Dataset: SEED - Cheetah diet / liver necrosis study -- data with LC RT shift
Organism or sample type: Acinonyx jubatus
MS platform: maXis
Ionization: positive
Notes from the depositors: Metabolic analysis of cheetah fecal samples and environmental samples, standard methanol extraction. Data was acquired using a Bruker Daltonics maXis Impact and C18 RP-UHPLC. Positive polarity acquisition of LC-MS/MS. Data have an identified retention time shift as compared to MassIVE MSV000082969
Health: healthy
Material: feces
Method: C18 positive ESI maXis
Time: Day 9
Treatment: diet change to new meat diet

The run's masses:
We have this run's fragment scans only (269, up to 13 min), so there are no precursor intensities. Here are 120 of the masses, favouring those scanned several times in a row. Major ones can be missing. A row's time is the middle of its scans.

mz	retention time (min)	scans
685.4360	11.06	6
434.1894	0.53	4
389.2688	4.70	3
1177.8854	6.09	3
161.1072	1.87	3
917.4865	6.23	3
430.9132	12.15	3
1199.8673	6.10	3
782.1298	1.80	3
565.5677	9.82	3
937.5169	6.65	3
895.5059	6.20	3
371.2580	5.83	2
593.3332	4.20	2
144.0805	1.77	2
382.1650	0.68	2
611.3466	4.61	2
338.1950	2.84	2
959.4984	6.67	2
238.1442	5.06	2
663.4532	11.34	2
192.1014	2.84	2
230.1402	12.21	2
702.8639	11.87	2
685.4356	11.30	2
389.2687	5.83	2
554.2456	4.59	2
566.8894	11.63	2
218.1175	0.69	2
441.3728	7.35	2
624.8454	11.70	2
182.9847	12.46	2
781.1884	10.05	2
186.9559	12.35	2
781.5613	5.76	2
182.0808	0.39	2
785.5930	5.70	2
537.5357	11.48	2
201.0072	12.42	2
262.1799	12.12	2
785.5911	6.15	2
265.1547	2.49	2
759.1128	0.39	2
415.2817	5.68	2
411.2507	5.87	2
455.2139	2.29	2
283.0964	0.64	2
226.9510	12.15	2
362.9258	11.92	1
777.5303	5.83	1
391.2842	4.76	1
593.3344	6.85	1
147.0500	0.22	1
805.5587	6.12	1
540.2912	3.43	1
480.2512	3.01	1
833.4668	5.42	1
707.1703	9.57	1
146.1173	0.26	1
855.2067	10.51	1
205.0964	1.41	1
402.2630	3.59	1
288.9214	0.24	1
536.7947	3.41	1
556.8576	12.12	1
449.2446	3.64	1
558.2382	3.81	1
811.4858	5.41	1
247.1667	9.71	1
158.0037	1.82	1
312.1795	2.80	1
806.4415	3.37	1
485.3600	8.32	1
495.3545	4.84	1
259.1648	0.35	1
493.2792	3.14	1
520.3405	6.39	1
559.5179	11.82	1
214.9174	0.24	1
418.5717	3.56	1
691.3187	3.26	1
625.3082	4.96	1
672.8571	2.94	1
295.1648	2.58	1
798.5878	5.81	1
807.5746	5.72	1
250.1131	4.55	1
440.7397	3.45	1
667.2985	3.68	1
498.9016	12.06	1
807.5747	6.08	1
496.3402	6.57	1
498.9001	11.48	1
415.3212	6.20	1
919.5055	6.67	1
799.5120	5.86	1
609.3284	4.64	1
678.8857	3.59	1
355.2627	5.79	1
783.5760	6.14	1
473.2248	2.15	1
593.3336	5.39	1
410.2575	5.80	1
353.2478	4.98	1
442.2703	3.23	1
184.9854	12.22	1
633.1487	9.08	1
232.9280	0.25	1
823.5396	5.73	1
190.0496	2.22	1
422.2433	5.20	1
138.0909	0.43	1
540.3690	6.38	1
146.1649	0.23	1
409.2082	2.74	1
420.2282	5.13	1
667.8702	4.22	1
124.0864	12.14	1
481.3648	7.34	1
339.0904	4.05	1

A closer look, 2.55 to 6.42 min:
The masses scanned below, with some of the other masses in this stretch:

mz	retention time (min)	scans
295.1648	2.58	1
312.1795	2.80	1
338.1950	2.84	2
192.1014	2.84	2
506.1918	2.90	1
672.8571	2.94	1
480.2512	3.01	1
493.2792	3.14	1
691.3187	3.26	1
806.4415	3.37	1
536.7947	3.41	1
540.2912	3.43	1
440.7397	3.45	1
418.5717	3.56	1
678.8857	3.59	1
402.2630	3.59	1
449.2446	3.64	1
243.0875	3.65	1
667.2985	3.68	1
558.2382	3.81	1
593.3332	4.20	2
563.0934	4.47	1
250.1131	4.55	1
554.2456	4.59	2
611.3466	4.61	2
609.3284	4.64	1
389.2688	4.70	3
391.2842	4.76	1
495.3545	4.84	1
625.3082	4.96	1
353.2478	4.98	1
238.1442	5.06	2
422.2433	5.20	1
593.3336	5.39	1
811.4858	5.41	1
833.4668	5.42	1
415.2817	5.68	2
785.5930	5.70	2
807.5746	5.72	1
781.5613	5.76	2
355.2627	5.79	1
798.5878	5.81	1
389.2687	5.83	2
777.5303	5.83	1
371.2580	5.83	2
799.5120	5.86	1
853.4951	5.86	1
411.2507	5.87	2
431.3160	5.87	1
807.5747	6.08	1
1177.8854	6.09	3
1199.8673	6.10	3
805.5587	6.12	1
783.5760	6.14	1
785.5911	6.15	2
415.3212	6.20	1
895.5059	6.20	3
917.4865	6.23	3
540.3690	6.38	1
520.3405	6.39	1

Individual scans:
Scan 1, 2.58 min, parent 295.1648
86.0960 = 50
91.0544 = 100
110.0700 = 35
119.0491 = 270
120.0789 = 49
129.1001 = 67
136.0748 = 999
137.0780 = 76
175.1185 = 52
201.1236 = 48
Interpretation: [M+H]+ of C15H22N2O4: H-Tyr-Leu-OH, CC(C)CC(NC(=O)C(N)Cc1ccc(O)cc1)C(=O)O, or an isomer much like it. Confidence 0.94. Class: Carboxylic acids and derivatives.
Peak formulas, by exact mass:
  86.0960 = C5H12N+
  91.0544 = C7H7+
  119.0491 = C8H7O+
  136.0748 = C8H10NO+
  201.1236 = C9H17N2O3+ (loss of C6H6O)
Possible structures for C15H22N2O4 [M+H]+ (probability):
  H-Tyr-Leu-OH, CC(C)CC(NC(=O)C(N)Cc1ccc(O)cc1)C(=O)O: 40%
  H-Tyr-Ile-OH, CCC(C)C(NC(=O)C(N)Cc1ccc(O)cc1)C(=O)O: 9%
  not listed: 51%

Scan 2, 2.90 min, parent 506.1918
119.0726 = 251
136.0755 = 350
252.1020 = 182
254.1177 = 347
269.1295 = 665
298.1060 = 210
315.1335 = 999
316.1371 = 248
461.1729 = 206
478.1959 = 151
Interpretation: C27H28N3O7+; most likely C27H27N3O7 as [M+H]+. No structure assigned. Confidence 0.98. Class: Carboxylic acids and derivatives.
Peak formulas, by exact mass:
  119.0726 = C8H9N+•
  136.0755 = C8H10NO+
  252.1020 = C16H14NO2+
  254.1177 = C16H16NO2+
  298.1060 = C17H16NO4+
  315.1335 = C17H19N2O4+
  478.1959 = C26H28N3O6+ (loss of CO)
Possible structures for C27H27N3O7 [M+H]+ (probability):
  NC1Cc2ccc(O)c(c2)Oc2ccc(cc2)CC(C(=O)O)NC(=O)C(Cc2ccc(O)cc2)NC1=O (in silico): 14%
  NC1Cc2ccc(cc2)Oc2cc(ccc2O)CC(C(=O)O)N=C(O)C(Cc2ccc(O)cc2)N=C1O (in silico): 3%
  not listed: 83%

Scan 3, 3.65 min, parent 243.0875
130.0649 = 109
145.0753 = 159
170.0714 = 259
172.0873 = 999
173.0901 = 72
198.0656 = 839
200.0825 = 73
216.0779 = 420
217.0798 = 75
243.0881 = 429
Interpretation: [M+H]+, C12H10N4O2, Cc1cc2nc3[nH]c(=O)[nH]c(=O)c3nc2cc1C, lumichrome [level 2]. (Organoheterocyclic compounds > Pteridines and derivatives).
Peak formulas, by exact mass:
  130.0649 = C9H8N+
  145.0753 = C9H9N2+ (loss of C3H2N2O2)
  170.0714 = C10H8N3+ (loss of C2H3NO2)
  172.0873 = C10H10N3+ (loss of C2HNO2)
  198.0656 = C11H8N3O+ (loss of CH3NO)
  243.0881 = C12H11N4O2+ (precursor)

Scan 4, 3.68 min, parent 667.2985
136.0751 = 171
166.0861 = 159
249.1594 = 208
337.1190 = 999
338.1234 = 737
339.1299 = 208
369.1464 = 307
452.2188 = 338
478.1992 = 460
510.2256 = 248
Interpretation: C34H43N4O10+; most likely C34H42N4O10 as [M+H]+. No structure assigned. Confidence 0.91. Class: Tetrapyrroles and derivatives.
Peak formulas, by exact mass:
  136.0751 = C8H10NO+
  166.0861 = C9H12NO2+
  249.1594 = C14H21N2O2+
  337.1190 = C19H17N2O4+
  338.1234 = C16H20NO7+
  339.1299 = C14H19N4O6+
  478.1992 = C31H28NO4+
  510.2256 = C32H32NO5+
Possible structures for C34H42N4O10 [M+H]+ (probability):
  COC(=O)C1C(=O)c2c([nH]c(CC3NC(=O)C(C)=C3CCO)c2C)C1c1[nH]c(CC2NC(=O)C(C(O)CO)=C2C)c(C)c1CCC(=O)O (in silico): 16%
  not listed: 84%

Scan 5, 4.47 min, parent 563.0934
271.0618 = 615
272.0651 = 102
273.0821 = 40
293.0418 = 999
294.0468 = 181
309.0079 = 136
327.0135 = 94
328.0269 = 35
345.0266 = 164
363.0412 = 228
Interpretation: Composition C30H20NaO10+; not identified further. Confidence 0.99. Class: Isoflavonoids.
Peak formulas, by exact mass:
  293.0418 = C15H10NaO5+

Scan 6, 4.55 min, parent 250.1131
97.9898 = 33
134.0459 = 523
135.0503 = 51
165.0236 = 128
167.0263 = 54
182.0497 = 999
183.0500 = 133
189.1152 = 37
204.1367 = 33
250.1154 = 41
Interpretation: C11H16N5S+; most likely C11H15N5S as [M+H]+. No structure assigned. Confidence 0.97. Class: Imidazopyrimidines.
Peak formulas, by exact mass:
  134.0459 = C5H4N5+
  165.0236 = C6H5N4S+ (loss of C5H11N)
  182.0497 = C6H8N5S+ (loss of C5H8)
Possible structures for C11H15N5S [M+H]+ (probability):
  N-(3-methylbut-2-enyl)-2-methylsulfanyl-7H-purin-6-amine, CSc1nc(NCC=C(C)C)c2[nH]cnc2n1: 34%
  not listed: 66%

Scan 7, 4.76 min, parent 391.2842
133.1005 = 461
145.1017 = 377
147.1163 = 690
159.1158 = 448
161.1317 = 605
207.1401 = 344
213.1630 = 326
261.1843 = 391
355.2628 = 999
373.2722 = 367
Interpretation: C24H39O4+; most likely C24H38O4 as [M+H]+. No structure assigned. Confidence 0.77. Class: Steroids and steroid derivatives.
Peak formulas, by exact mass:
  133.1005 = C10H13+
  145.1017 = C11H13+
  147.1163 = C11H15+
  159.1158 = C12H15+
  161.1317 = C12H17+
  213.1630 = C16H21+
  261.1843 = C17H25O2+
  355.2628 = C24H35O2+ (loss of 2 H2O)
  373.2722 = C24H37O3+ (loss of H2O)
Possible structures (probability):
  CC(CCC(=O)O)C1CCC2C3CC(=O)C4CC(O)CCC4(C)C3CCC12C as [M+H]+: 16%
  3beta,7beta-Dihydroxychol-5-en-24-oic Acid, CC(CCC(=O)O)C1CCC2C3C(O)C=C4CC(O)CCC4(C)C3CCC12C as [M+H]+: 6%
  Muricholic acid, CC(CCC(=O)O)C1CCC2C3C(O)C(O)C4CC(O)CCC4(C)C3CCC12C as [M+H-H2O]+: 4%
  12alpha-hydroxy-3-oxo-5beta-cholan-24-oate, CC(CCC(=O)O)C1CCC2C3CCC4CC(=O)CCC4(C)C3CC(O)C12C as [M+H]+: 4%
  not listed: 70%

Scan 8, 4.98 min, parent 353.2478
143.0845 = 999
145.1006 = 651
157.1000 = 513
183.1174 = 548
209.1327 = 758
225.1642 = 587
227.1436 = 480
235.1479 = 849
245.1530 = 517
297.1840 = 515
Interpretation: Composition C24H33O2+; not identified further. Confidence 1.00. Class: Steroids and steroid derivatives.
Peak formulas, by exact mass:
  143.0845 = C11H11+
  145.1006 = C11H13+
  157.1000 = C12H13+
  183.1174 = C14H15+
  209.1327 = C16H17+
  225.1642 = C17H21+
  227.1436 = C16H19O+
  235.1479 = C18H19+
  245.1530 = C16H21O2+
  297.1840 = C20H25O2+ (loss of C4H8)

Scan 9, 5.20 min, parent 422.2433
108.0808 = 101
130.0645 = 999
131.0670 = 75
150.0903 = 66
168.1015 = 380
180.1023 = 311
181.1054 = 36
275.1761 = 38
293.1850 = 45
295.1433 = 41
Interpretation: C25H32N3O3+; most likely C25H31N3O3 as [M+H]+. No structure assigned. Confidence 0.90.
Peak formulas, by exact mass:
  108.0808 = C7H10N+
  130.0645 = C9H8N+
  150.0903 = C9H12NO+
  168.1015 = C9H14NO2+
  180.1023 = C10H14NO2+
  293.1850 = C16H25N2O3+
  295.1433 = C18H19N2O2+

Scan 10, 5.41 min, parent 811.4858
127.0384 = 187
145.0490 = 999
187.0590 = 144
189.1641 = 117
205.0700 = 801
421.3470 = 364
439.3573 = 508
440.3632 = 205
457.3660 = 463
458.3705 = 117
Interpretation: C43H71O14+; most likely C43H70O14 as [M+H]+. No structure assigned. Confidence 0.94. Class: Prenol lipids.
Peak formulas, by exact mass:
  127.0384 = C6H7O3+
  145.0490 = C6H9O4+
  187.0590 = C8H11O5+
  189.1641 = C14H21+
  205.0700 = C8H13O6+
  421.3470 = C30H45O+
  439.3573 = C30H47O2+
  457.3660 = C30H49O3+

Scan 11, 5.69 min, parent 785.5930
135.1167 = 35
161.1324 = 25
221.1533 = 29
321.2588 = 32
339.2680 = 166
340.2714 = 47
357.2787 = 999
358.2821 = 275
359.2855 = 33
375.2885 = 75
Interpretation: Composition C48H81O8+; not identified further. Confidence 1.00. Class: Steroids and steroid derivatives.
Peak formulas, by exact mass:
  339.2680 = C24H35O+
  357.2787 = C24H37O2+
  375.2885 = C24H39O3+

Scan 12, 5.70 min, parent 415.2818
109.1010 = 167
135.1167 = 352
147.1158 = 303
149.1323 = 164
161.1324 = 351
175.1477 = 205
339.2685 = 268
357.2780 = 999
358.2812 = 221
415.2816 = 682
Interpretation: Composition C24H40NaO4+; not identified further. Confidence 1.00. Class: Steroids and steroid derivatives. Possibly formed in the source.
Peak formulas, by exact mass:
  109.1010 = C8H13+
  135.1167 = C10H15+
  147.1158 = C11H15+
  149.1323 = C11H17+
  161.1324 = C12H17+
  175.1477 = C13H19+
  339.2685 = C24H35O+
  357.2780 = C24H37O2+
  415.2816 = C24H40NaO4+ (precursor)

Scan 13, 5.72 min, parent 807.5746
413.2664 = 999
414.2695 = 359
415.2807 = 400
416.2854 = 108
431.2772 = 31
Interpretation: Composition C48H80NaO8+; not identified further. Confidence 0.96. Class: Steroids and steroid derivatives.
Peak formulas, by exact mass:
  415.2807 = C24H40NaO4+
Possible structures for C24H40O4 [2M+Na]+ (probability):
  ChenoDeoxyCholic acid, CC(CCC(=O)O)C1CCC2C3C(O)CC4CC(O)CCC4(C)C3CCC12C: 12%
  Hyodeoxycholic acid, CC(CCC(=O)O)C1CCC2C3CC(O)C4CC(O)CCC4(C)C3CCC12C: 9%
  CC(CCC(=O)O)C1CCC2C3CCC4CC(O)CCC4(C)C3C(O)CC12C: 7%
  Isodeoxycholic acid, CC(CCC(=O)O)C1CCC2C3C(O)CC4CCCCC4(C)C3CC(O)C12C: 3%
  not listed: 69%

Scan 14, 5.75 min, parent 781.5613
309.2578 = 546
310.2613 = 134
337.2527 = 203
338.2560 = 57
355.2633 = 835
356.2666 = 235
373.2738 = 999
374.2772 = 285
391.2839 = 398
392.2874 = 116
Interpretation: Composition C48H77O8+; not identified further. Confidence 1.00. Class: Steroids and steroid derivatives.
Peak formulas, by exact mass:
  309.2578 = C23H33+
  337.2527 = C24H33O+
  355.2633 = C24H35O2+
  373.2738 = C24H37O3+
  391.2839 = C24H39O4+

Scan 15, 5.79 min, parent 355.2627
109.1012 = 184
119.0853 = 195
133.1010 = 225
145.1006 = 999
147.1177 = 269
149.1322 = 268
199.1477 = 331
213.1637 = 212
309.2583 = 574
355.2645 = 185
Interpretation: Composition C24H35O2+; not identified further. Confidence 1.00. Class: Steroids and steroid derivatives. Possibly formed in the source.
Peak formulas, by exact mass:
  109.1012 = C8H13+
  119.0853 = C9H11+
  133.1010 = C10H13+
  145.1006 = C11H13+
  149.1322 = C11H17+
  199.1477 = C15H19+
  213.1637 = C16H21+
  309.2583 = C23H33+ (loss of CH2O2)
  355.2645 = C24H35O2+ (precursor)

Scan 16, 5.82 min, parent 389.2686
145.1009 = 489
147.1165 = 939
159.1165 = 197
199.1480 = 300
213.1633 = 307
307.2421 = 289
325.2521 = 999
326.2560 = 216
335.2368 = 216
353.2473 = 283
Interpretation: Composition C24H37O4+; not identified further. Confidence 1.00. Class: Steroids and steroid derivatives.
Peak formulas, by exact mass:
  145.1009 = C11H13+
  147.1165 = C11H15+
  159.1165 = C12H15+
  199.1480 = C15H19+
  213.1633 = C16H21+
  307.2421 = C23H31+
  325.2521 = C23H33O+ (loss of CH2O2 + H2O)
  335.2368 = C24H31O+ (loss of 3 H2O)
  353.2473 = C24H33O2+ (loss of 2 H2O)

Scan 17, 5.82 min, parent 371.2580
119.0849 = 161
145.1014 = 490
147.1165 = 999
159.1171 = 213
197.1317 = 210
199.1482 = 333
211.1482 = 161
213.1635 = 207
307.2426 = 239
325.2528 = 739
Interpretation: Composition C24H35O3+; not identified further. Confidence 1.00. Class: Steroids and steroid derivatives.
Peak formulas, by exact mass:
  119.0849 = C9H11+
  145.1014 = C11H13+
  147.1165 = C11H15+
  159.1171 = C12H15+
  197.1317 = C15H17+
  199.1482 = C15H19+
  211.1482 = C16H19+
  213.1635 = C16H21+
  307.2426 = C23H31+ (loss of CH2O2 + H2O)
  325.2528 = C23H33O+ (loss of CH2O2)

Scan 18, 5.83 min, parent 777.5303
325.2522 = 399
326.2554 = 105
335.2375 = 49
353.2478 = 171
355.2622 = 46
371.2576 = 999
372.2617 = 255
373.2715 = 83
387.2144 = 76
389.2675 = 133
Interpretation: Composition C48H73O8+; not identified further. Confidence 1.00. Class: Steroids and steroid derivatives.
Peak formulas, by exact mass:
  325.2522 = C23H33O+
  335.2375 = C24H31O+
  353.2478 = C24H33O2+
  355.2622 = C24H35O2+
  371.2576 = C24H35O3+
  373.2715 = C24H37O3+
  387.2144 = C23H31O5+
  389.2675 = C24H37O4+

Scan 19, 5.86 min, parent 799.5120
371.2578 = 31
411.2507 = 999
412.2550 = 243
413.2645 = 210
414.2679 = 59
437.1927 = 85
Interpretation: Composition C48H72NaO8+; not identified further. Confidence 1.00. Class: Steroids and steroid derivatives.
Peak formulas, by exact mass:
  413.2645 = C24H38NaO4+
  437.1927 = C24H30NaO6+

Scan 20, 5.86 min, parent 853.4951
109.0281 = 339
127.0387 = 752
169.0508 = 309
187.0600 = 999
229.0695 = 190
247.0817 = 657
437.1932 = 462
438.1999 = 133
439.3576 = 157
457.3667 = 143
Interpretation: C45H73O15+; most likely C45H72O15 as [M+H]+. No structure assigned. Confidence 0.93.
Peak formulas, by exact mass:
  109.0281 = C6H5O2+
  127.0387 = C6H7O3+
  187.0600 = C8H11O5+
  229.0695 = C10H13O6+
  247.0817 = C10H15O7+
  437.1932 = C26H29O6+
  439.3576 = C30H47O2+
  457.3667 = C30H49O3+

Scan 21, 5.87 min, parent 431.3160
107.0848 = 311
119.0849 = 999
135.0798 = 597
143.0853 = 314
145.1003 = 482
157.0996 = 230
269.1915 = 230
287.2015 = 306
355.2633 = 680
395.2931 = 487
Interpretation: Composition C27H43O4+; not identified further. Confidence 0.90.
Peak formulas, by exact mass:
  107.0848 = C8H11+
  119.0849 = C9H11+
  135.0798 = C9H11O+
  143.0853 = C11H11+
  145.1003 = C11H13+
  355.2633 = C24H35O2+ (loss of C3H8O2)
  395.2931 = C27H39O2+ (loss of 2 H2O)
Possible structures for C27H42O4 [M+H]+ (probability):
  C=C1C(=CC=C2CCCC3(C)C2CCC3C(C)C=CCC(C)(O)CO)CC(O)CC1O: 6%
  CC=C1C(=O)C2(C)C(CCC3(C)C(C(C)CCC(=O)O)CCC32)C2(C)CCC(O)CC12: 6%
  3beta-hydroxycholest-5-en-7-one-26-oate, CC(CCCC(C)C1CCC2C3C(=O)C=C4CC(O)CCC4(C)C3CCC12C)C(=O)O: 5%
  CCC=C1C(=O)C2C(CCC3(C)C(C(C)CCC(=O)O)CCC23)C2(C)CCC(O)CC12: 5%
  C=CCOC(=O)CCC(C)C1CCC2C3C(=O)CC4CC(O)CCC4(C)C3CCC12C: 5%
  not listed: 73%

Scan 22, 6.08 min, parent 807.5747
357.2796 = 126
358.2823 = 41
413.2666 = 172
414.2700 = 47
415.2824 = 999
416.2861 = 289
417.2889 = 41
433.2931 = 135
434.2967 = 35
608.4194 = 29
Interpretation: Composition C48H80NaO8+; not identified further. Confidence 1.00. Class: Steroids and steroid derivatives.
Peak formulas, by exact mass:
  357.2796 = C24H37O2+

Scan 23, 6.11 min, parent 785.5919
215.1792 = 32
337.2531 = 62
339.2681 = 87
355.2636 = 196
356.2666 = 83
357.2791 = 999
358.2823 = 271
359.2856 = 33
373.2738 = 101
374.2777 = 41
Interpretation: Composition C48H81O8+; not identified further. Confidence 1.00. Class: Steroids and steroid derivatives.
Peak formulas, by exact mass:
  337.2531 = C24H33O+
  339.2681 = C24H35O+
  355.2636 = C24H35O2+
  357.2791 = C24H37O2+
  373.2738 = C24H37O3+

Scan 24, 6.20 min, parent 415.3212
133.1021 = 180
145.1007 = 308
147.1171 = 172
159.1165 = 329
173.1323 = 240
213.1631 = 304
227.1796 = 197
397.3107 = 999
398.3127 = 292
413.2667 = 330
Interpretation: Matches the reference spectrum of trihydroxycholestanoic acid. Formula C27H46O5, ion [M+H-2H2O]+, structure CC(CCCC(C)C1CCC2C3C(O)CC4CC(O)CCC4(C)C3CC(O)C12C)C(=O)O. Class: Lipids and lipid-like molecules > Steroids and steroid derivatives.
Peak formulas, by exact mass:
  145.1007 = C11H13+
  147.1171 = C11H15+
  159.1165 = C12H15+
  173.1323 = C13H17+
  213.1631 = C16H21+
  227.1796 = C17H23+
  397.3107 = C27H41O2+ (loss of H2O)

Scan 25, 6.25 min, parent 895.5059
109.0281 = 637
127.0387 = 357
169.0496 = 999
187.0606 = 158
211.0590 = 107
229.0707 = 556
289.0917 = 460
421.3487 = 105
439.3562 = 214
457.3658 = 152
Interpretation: Composition C47H75O16+; not identified further. Confidence 0.94. Class: Prenol lipids.
Peak formulas, by exact mass:
  109.0281 = C6H5O2+
  127.0387 = C6H7O3+
  169.0496 = C8H9O4+
  187.0606 = C8H11O5+
  211.0590 = C10H11O5+
  229.0707 = C10H13O6+
  289.0917 = C12H17O8+
  439.3562 = C30H47O2+
  457.3658 = C30H49O3+

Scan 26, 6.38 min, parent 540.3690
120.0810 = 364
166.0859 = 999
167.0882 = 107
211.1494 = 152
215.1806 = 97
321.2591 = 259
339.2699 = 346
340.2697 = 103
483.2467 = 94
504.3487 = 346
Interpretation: Putatively Phe-DCA (C33H49NO5, [M+H]+): C1C(O)CCC2(C)C1CCC1C2CC(O)C2(C)C(C(C)CCC(=O)NC(Cc3ccccc3)C(=O)O)CCC12 The spectrum does not separate it from Phenylalanine conjugated chenodeoxycholic acid (CC(CCC(=O)NC(Cc1ccccc1)C(=O)O)C1CCC2C3C(O)CC4CC(O)CCC4(C)C3CCC12C).
Peak formulas, by exact mass:
  120.0810 = C8H10N+
  166.0859 = C9H12NO2+

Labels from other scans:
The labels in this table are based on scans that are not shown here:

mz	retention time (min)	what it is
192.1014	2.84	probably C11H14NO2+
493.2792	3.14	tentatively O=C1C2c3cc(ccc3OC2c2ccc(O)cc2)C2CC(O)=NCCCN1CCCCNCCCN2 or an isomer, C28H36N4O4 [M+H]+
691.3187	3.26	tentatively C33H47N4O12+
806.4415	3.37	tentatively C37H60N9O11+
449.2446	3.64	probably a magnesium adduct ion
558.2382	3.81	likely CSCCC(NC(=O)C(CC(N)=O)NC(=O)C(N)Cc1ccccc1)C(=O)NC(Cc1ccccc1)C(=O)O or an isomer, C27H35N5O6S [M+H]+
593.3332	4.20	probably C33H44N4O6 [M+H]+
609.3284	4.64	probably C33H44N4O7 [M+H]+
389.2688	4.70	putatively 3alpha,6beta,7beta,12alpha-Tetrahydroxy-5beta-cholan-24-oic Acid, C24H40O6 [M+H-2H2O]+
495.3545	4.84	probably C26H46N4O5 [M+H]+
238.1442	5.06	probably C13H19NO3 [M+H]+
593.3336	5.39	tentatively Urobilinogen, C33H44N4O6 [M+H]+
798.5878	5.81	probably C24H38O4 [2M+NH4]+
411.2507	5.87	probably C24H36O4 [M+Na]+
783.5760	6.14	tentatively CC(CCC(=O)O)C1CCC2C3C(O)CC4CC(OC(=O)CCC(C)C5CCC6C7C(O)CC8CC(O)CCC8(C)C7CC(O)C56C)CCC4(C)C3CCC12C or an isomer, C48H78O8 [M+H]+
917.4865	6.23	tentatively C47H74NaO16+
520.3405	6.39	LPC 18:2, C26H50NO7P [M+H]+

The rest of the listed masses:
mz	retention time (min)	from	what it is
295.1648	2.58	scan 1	H-Tyr-Leu-OH or an isomer, C15H22N2O4 [M+H]+
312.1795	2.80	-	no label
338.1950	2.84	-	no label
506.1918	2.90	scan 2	probably C27H27N3O7 [M+H]+
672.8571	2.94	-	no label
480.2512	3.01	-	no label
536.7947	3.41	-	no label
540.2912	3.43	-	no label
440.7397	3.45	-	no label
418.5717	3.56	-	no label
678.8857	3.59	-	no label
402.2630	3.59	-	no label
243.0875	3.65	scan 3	putatively lumichrome, C12H10N4O2 [M+H]+
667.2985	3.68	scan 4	probably C34H42N4O10 [M+H]+
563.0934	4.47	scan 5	C30H20NaO10+
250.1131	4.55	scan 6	probably C11H15N5S [M+H]+
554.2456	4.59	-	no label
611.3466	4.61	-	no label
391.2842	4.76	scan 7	probably C24H38O4 [M+H]+
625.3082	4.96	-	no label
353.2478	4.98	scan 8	C24H33O2+
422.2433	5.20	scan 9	probably C25H31N3O3 [M+H]+
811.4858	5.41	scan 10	probably C43H70O14 [M+H]+
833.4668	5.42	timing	probably [M+Na]+ of the molecule that gives 811.4858 (C43H70O14)
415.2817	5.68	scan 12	C24H40NaO4+
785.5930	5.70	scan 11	C48H81O8+
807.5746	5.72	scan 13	C48H80NaO8+
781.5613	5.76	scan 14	C48H77O8+
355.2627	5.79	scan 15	C24H35O2+
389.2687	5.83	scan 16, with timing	probably [M+H]+ of the molecule that gives 411.2507 (C24H36O4)
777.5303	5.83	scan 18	C48H73O8+
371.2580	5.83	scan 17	C24H35O3+
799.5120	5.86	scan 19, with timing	probably [2M+Na]+ of the molecule that gives 411.2507 (C24H36O4)
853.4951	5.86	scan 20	probably C45H72O15 [M+H]+
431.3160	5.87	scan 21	C27H43O4+
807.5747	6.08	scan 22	C48H80NaO8+
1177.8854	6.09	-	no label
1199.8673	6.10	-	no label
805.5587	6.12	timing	probably [M+Na]+ of the molecule that gives 783.5760 (C48H78O8)
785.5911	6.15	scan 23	C48H81O8+
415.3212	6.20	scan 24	putatively trihydroxycholestanoic acid, C27H46O5 [M+H-2H2O]+
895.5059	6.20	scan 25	C47H75O16+
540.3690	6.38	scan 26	putatively Phe-DCA or an isomer, C33H49NO5 [M+H]+

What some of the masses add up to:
- At 5.41 min, 2 masses probably come from one molecule, C43H70O14: 811.4858 [M+H]+ and 833.4668 [M+Na]+.
- At 5.87 min, 3 masses probably come from one molecule, C24H36O4: 411.2507 [M+Na]+, 389.2687 [M+H]+ and 799.5120 [2M+Na]+.
- At 6.14 min, 2 masses probably come from one molecule, tentatively CC(CCC(=O)O)C1CCC2C3C(O)CC4CC(OC(=O)CCC(C)C5CCC6C7C(O)CC8CC(O)CCC8(C)C7CC(O)C56C)CCC4(C)C3CCC12C or an isomer (C48H78O8): 783.5760 [M+H]+ and 805.5587 [M+Na]+.